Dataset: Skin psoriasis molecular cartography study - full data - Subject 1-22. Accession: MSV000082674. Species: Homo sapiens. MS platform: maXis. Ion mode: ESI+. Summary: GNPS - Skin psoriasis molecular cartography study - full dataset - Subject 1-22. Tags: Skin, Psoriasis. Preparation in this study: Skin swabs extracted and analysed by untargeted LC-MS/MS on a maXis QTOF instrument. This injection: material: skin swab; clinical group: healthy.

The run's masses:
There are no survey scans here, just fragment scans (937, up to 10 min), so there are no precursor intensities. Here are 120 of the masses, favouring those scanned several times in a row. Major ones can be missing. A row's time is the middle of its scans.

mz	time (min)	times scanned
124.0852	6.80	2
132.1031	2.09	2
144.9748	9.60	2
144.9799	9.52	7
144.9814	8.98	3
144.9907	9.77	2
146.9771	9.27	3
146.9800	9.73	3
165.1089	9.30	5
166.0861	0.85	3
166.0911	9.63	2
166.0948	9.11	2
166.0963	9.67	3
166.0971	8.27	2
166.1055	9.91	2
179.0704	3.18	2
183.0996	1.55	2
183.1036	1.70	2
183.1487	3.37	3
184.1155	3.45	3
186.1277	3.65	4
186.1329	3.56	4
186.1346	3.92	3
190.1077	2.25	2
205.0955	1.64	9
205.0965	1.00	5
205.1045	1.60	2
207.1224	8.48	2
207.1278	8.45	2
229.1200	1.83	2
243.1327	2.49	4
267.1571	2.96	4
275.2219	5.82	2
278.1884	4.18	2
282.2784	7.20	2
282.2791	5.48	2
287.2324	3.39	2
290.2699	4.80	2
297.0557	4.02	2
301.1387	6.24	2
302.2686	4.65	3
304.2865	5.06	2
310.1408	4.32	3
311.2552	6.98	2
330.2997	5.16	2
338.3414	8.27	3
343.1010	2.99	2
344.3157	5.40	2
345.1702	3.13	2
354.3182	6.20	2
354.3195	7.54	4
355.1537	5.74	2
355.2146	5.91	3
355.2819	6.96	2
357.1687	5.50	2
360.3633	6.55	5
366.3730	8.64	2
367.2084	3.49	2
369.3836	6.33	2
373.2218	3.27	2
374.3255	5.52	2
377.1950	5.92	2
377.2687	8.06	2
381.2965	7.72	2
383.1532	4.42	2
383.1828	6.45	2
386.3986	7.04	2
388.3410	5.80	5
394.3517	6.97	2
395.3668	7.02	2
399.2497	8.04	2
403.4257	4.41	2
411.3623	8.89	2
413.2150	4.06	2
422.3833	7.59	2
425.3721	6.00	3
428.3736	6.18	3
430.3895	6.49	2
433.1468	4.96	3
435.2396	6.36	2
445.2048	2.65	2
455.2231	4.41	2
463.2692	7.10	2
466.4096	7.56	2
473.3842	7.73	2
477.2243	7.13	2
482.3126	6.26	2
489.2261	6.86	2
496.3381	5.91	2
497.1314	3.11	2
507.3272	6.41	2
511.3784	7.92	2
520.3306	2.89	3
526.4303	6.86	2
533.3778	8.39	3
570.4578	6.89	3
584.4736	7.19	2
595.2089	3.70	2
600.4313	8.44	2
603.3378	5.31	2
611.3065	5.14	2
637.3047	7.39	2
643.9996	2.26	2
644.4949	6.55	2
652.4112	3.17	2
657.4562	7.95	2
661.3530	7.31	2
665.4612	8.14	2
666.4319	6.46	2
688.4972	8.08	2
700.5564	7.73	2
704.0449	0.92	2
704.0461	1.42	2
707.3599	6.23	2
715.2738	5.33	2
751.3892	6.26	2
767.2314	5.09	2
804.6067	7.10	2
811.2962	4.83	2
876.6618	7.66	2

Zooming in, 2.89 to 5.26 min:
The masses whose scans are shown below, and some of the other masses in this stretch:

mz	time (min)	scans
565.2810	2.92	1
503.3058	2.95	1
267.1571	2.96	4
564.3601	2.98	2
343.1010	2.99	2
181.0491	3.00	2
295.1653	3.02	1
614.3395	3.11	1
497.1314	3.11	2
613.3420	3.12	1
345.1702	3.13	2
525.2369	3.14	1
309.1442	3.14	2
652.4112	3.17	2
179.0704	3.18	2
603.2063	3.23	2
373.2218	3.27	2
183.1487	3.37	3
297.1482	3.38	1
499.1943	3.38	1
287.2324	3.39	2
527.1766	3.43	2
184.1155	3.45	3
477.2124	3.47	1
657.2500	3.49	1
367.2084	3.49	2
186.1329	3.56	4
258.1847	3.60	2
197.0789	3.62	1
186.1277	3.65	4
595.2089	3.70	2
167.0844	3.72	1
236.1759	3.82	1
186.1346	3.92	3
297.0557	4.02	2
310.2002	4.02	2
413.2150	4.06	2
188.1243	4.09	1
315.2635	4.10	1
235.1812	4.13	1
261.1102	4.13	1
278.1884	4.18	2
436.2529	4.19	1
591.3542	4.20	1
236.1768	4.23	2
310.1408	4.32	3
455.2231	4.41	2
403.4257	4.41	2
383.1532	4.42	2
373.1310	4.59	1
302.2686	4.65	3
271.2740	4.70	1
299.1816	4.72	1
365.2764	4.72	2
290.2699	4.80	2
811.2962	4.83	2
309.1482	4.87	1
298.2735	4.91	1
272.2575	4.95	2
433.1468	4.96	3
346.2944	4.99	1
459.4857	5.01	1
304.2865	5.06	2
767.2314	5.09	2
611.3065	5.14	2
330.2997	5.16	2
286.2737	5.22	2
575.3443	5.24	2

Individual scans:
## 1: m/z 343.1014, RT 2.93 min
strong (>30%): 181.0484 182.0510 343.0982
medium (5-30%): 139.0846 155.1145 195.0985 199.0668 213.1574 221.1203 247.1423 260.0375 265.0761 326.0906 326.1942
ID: Ion formula C15H19O9+; adduct and structure open. A better scan would help confirm this. Some main peaks are unassigned, so the spectrum may be mixed.

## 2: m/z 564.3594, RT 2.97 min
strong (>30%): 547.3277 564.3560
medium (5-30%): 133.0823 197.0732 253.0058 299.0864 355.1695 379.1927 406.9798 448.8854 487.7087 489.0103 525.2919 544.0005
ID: Ion formula C24H54NO13+; adduct and structure open. A better scan would help confirm this.

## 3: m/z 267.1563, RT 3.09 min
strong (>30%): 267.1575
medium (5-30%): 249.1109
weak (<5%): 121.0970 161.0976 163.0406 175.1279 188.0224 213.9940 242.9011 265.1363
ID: Tentative composition C13H24NaO4+. A better scan would help confirm this.

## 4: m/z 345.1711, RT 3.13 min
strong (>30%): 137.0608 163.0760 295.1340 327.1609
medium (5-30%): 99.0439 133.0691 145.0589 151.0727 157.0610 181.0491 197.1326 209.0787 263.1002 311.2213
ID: Ion C20H25O5+, likely [M+H]+ of C20H24O5; structure open.
Peak assignments: 327.1609 C20H23O4+ (H2O lost); 295.1340 C19H19O3+; 197.1326 C15H17+; 181.0491 C9H9O4+; 163.0760 C10H11O2+; 137.0608 C8H9O2+; 99.0439 C5H7O2+
Ranked candidates: 3,4-Divanillyltetrahydrofuran, COc1cc(CC2COCC2Cc2ccc(O)c(OC)c2)ccc1O as [M+H]+ (0.05); Secoisolariciresinol, COc1cc(CC(CO)C(CO)Cc2ccc(O)c(OC)c2)ccc1O as [M+H-H2O]+ (0.05); other (0.90)

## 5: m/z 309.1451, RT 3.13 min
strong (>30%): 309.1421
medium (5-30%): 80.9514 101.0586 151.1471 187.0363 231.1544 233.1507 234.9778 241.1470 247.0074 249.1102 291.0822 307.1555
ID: Tentative composition C15H21N2O5+. A better scan would help confirm this.

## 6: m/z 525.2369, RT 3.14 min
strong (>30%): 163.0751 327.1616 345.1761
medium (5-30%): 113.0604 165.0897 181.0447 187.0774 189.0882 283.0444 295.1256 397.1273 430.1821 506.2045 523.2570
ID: Tentative composition C26H37O11+. A better scan would help confirm this.

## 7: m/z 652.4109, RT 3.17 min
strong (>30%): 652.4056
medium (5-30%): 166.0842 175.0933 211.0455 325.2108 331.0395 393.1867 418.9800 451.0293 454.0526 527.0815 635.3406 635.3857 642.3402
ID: Tentative composition C28H62NO15+. A better scan would help confirm this.

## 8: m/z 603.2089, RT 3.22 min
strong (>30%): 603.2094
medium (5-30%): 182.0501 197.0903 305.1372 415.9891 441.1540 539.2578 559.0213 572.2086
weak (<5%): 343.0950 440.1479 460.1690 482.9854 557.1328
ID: Tentative composition C28H36NaO13+. A better scan would help confirm this.

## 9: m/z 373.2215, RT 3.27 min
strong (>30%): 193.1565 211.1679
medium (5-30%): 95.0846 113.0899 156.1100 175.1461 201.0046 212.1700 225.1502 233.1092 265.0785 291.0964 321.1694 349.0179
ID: Ion C19H33O7+, likely [M+H]+ of C19H32O7; structure open. A better scan would help confirm this.
Peak assignments: 321.1694 C18H25O5+; 211.1679 C13H23O2+; 95.0846 C7H11+
Ranked candidates for C19H32O7 [M+H]+: Megastigm-5-en-4-one 9-glucoside, CC1=C(CCC(C)OC2OC(CO)C(O)C(O)C2O)C(C)(C)CCC1=O (0.25); other (0.75)

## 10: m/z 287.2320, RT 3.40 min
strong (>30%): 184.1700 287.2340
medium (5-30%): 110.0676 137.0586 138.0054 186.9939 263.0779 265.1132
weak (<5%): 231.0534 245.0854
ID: Ion C15H31N2O3+, likely [M+H]+ of C15H30N2O3; structure open. A better scan would help confirm this.
Peak assignments: 287.2340 precursor; 184.1700 C11H22NO+; 137.0586 C8H9O2+

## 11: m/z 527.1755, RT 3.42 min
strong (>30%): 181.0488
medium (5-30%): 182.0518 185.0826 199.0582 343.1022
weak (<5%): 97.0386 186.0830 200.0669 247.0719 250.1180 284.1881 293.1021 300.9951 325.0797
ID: Ion C24H31O13+, likely [M+H]+ of C24H30O13; structure open. A better scan would help confirm this.
Peak assignments: 343.1022 C15H19O9+; 181.0488 C9H9O4+
Ranked candidates for C24H30O13 [M+H]+: COc1cc(C(=O)OCC2OC(Oc3cc(OC)c(OC)c(OC)c3)C(O)C(O)C2O)cc(OC)c1O (0.16); other (0.84)

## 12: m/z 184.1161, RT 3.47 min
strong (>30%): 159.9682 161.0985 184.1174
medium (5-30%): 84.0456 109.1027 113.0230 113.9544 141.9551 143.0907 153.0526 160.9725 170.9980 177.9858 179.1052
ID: Unassigned.

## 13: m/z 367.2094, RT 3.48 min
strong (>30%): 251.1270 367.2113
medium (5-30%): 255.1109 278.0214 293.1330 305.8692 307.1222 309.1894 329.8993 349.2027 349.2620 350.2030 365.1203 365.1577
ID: Tentative composition C18H32NaO6+. A better scan would help confirm this.

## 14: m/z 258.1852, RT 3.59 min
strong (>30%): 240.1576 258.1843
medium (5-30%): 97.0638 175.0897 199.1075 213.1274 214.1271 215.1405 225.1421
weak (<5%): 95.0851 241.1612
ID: Tentative composition C17H24NO+.

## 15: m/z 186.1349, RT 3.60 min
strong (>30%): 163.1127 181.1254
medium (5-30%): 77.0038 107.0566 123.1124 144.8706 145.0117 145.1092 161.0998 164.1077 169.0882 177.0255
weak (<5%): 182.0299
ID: No annotation.

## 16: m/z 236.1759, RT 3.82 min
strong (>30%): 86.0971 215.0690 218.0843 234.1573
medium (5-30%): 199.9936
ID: Tentative composition C13H22N3O+.

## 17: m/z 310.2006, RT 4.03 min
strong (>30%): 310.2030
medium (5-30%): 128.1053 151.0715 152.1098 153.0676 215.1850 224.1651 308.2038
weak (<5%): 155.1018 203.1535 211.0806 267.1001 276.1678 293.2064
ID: Tentative composition C17H28NO4+. A better scan would help confirm this.

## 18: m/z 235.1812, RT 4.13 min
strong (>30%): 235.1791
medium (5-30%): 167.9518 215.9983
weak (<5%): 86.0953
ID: Tentative composition C14H23N2O+.

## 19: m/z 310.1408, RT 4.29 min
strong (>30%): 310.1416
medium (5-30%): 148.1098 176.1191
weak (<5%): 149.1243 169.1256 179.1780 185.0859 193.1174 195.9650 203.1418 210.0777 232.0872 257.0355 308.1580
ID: Tentative composition C17H19F3NO+.

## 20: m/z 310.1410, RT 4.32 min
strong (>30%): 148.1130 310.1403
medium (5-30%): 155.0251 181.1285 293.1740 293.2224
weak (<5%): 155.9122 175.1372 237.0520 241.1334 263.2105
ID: Tentatively Fluoxetine, CNCCC(Oc1ccc(C(F)(F)F)cc1)c1ccccc1 (C17H18F3NO, [M+H]+).

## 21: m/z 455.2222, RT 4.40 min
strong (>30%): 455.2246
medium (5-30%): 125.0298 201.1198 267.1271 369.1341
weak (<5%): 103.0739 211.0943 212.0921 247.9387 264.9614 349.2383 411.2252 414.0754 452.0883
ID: Tentative composition C21H36NaO9+. This ion alone may not settle the call.

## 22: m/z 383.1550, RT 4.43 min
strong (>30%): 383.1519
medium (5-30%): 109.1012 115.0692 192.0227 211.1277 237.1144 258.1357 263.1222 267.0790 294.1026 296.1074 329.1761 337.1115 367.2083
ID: Tentative composition C22H24ClN2O2+. A better scan would help confirm this.

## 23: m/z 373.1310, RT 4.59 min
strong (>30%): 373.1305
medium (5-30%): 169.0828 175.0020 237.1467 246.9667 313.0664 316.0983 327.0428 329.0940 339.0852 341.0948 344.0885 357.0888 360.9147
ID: Ion formula C20H21O7+; adduct and structure open. A better scan would help confirm this.

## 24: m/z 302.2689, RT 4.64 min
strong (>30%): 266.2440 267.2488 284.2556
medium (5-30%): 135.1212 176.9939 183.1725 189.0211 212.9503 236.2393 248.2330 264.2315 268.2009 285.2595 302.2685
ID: Tentative composition C17H36NO3+. A better scan would help confirm this.

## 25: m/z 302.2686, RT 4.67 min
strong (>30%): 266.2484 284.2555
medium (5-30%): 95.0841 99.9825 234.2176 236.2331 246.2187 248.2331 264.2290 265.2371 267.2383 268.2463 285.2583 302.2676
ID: Ion formula C17H36NO3+; adduct and structure open. A better scan would help confirm this.
Peak assignments: 302.2676 precursor; 266.2484 C17H32NO+ (2 H2O lost)
Ranked candidates for C17H35NO3 [M+H]+: 2-dodecyl-5-(hydroxymethyl)pyrrolidine-3,4-diol, CCCCCCCCCCCCC1NC(CO)C(O)C1O (0.12); 2-(hydroxymethyl)-6-undecylpiperidine-3,4-diol, CCCCCCCCCCCC1CC(O)C(O)C(CO)N1 (0.07); 2-(1-hydroxytridecyl)pyrrolidine-3,4-diol, CCCCCCCCCCCCC(O)C1NCC(O)C1O (0.06); other (0.75)

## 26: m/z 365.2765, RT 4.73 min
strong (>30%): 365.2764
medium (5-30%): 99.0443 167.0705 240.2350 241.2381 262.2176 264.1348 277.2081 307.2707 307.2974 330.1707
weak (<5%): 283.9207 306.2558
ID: Tentative composition C19H38N2NaO3+.

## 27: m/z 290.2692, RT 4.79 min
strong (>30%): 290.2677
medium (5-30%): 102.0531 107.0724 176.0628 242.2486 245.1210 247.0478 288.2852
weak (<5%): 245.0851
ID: Tentative composition C16H36NO3+. A better scan would help confirm this.

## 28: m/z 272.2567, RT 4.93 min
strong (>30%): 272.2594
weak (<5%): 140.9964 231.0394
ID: Tentative composition C16H34NO2+. A better scan would help confirm this.

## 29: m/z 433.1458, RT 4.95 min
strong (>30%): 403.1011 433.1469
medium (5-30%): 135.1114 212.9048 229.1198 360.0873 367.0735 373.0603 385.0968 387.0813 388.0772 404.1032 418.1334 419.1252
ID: Tentative composition C22H25O9+. A better scan would help confirm this.

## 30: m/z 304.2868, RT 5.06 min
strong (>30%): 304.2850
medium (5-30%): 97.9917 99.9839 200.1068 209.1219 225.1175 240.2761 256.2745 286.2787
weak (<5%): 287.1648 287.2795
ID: Tentative composition C17H38NO3+. A better scan would help confirm this.

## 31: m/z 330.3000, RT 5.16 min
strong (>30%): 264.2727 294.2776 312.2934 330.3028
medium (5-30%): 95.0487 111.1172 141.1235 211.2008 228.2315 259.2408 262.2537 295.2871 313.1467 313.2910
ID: Ion formula C19H40NO3+; adduct and structure open. A better scan would help confirm this.
Peak assignments: 330.3028 precursor; 294.2776 C19H36NO+ (2 H2O lost); 262.2537 C18H32N+; 259.2408 C19H31+; 228.2315 C14H30NO+; 111.1172 C8H15+; 95.0487 C6H7O+

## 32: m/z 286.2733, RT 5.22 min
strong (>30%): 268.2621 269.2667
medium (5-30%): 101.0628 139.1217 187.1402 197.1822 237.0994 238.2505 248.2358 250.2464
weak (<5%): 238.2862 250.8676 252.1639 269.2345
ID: Ion C17H36NO2+, likely [M+H]+ of C17H35NO2; structure open. A better scan would help confirm this.
Peak assignments: 268.2621 C17H34NO+ (H2O lost)

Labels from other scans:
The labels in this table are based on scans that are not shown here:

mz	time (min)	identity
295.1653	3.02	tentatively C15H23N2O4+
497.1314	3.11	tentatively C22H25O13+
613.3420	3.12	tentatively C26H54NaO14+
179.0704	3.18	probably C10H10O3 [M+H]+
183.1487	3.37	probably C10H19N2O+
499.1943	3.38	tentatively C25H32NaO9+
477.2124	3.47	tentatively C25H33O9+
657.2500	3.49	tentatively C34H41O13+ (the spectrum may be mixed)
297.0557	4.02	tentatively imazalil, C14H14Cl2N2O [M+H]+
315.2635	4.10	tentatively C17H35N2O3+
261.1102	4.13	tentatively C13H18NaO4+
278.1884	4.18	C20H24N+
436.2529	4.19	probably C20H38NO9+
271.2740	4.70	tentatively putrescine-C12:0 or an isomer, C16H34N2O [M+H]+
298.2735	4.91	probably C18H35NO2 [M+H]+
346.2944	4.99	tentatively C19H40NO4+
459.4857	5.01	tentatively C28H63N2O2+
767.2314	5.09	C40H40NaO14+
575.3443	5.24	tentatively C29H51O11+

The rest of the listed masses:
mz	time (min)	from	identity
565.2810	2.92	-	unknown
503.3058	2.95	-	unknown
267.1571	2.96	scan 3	tentatively C13H24NaO4+
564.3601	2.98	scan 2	probably C24H54NO13+
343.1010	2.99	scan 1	probably C15H19O9+ (the spectrum may be mixed)
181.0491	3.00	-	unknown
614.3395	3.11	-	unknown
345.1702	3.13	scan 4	probably C20H24O5 [M+H]+
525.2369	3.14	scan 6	tentatively C26H37O11+
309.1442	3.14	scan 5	tentatively C15H21N2O5+
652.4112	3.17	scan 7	tentatively C28H62NO15+
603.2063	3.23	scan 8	tentatively C28H36NaO13+
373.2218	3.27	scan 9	probably C19H32O7 [M+H]+
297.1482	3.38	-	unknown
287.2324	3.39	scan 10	probably C15H30N2O3 [M+H]+
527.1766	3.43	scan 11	probably C24H30O13 [M+H]+
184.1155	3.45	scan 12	unknown
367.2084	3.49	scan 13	tentatively C18H32NaO6+
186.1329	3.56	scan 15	unknown
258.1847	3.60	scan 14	tentatively C17H24NO+
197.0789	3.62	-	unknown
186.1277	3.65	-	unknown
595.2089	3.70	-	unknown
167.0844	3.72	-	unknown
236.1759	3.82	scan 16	tentatively C13H22N3O+
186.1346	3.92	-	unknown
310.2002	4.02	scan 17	tentatively C17H28NO4+
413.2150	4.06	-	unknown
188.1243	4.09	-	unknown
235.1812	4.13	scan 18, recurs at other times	tentatively C14H23N2O+ (perhaps background, or a peak's tail)
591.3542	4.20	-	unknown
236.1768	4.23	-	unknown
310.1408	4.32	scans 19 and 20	tentatively Fluoxetine, C17H18F3NO [M+H]+
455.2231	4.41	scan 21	tentatively C21H36NaO9+
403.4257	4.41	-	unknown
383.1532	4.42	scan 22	tentatively C22H24ClN2O2+
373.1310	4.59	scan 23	probably C20H21O7+
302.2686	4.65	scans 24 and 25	tentatively C17H36NO3+
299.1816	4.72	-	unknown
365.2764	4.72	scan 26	tentatively C19H38N2NaO3+
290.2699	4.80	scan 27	tentatively C16H36NO3+
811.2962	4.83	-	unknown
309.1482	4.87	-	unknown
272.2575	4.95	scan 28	tentatively C16H34NO2+
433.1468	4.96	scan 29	tentatively C22H25O9+
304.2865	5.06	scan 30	tentatively C17H38NO3+
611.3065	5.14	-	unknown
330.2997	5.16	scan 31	probably C19H40NO3+
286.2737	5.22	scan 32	probably C17H35NO2 [M+H]+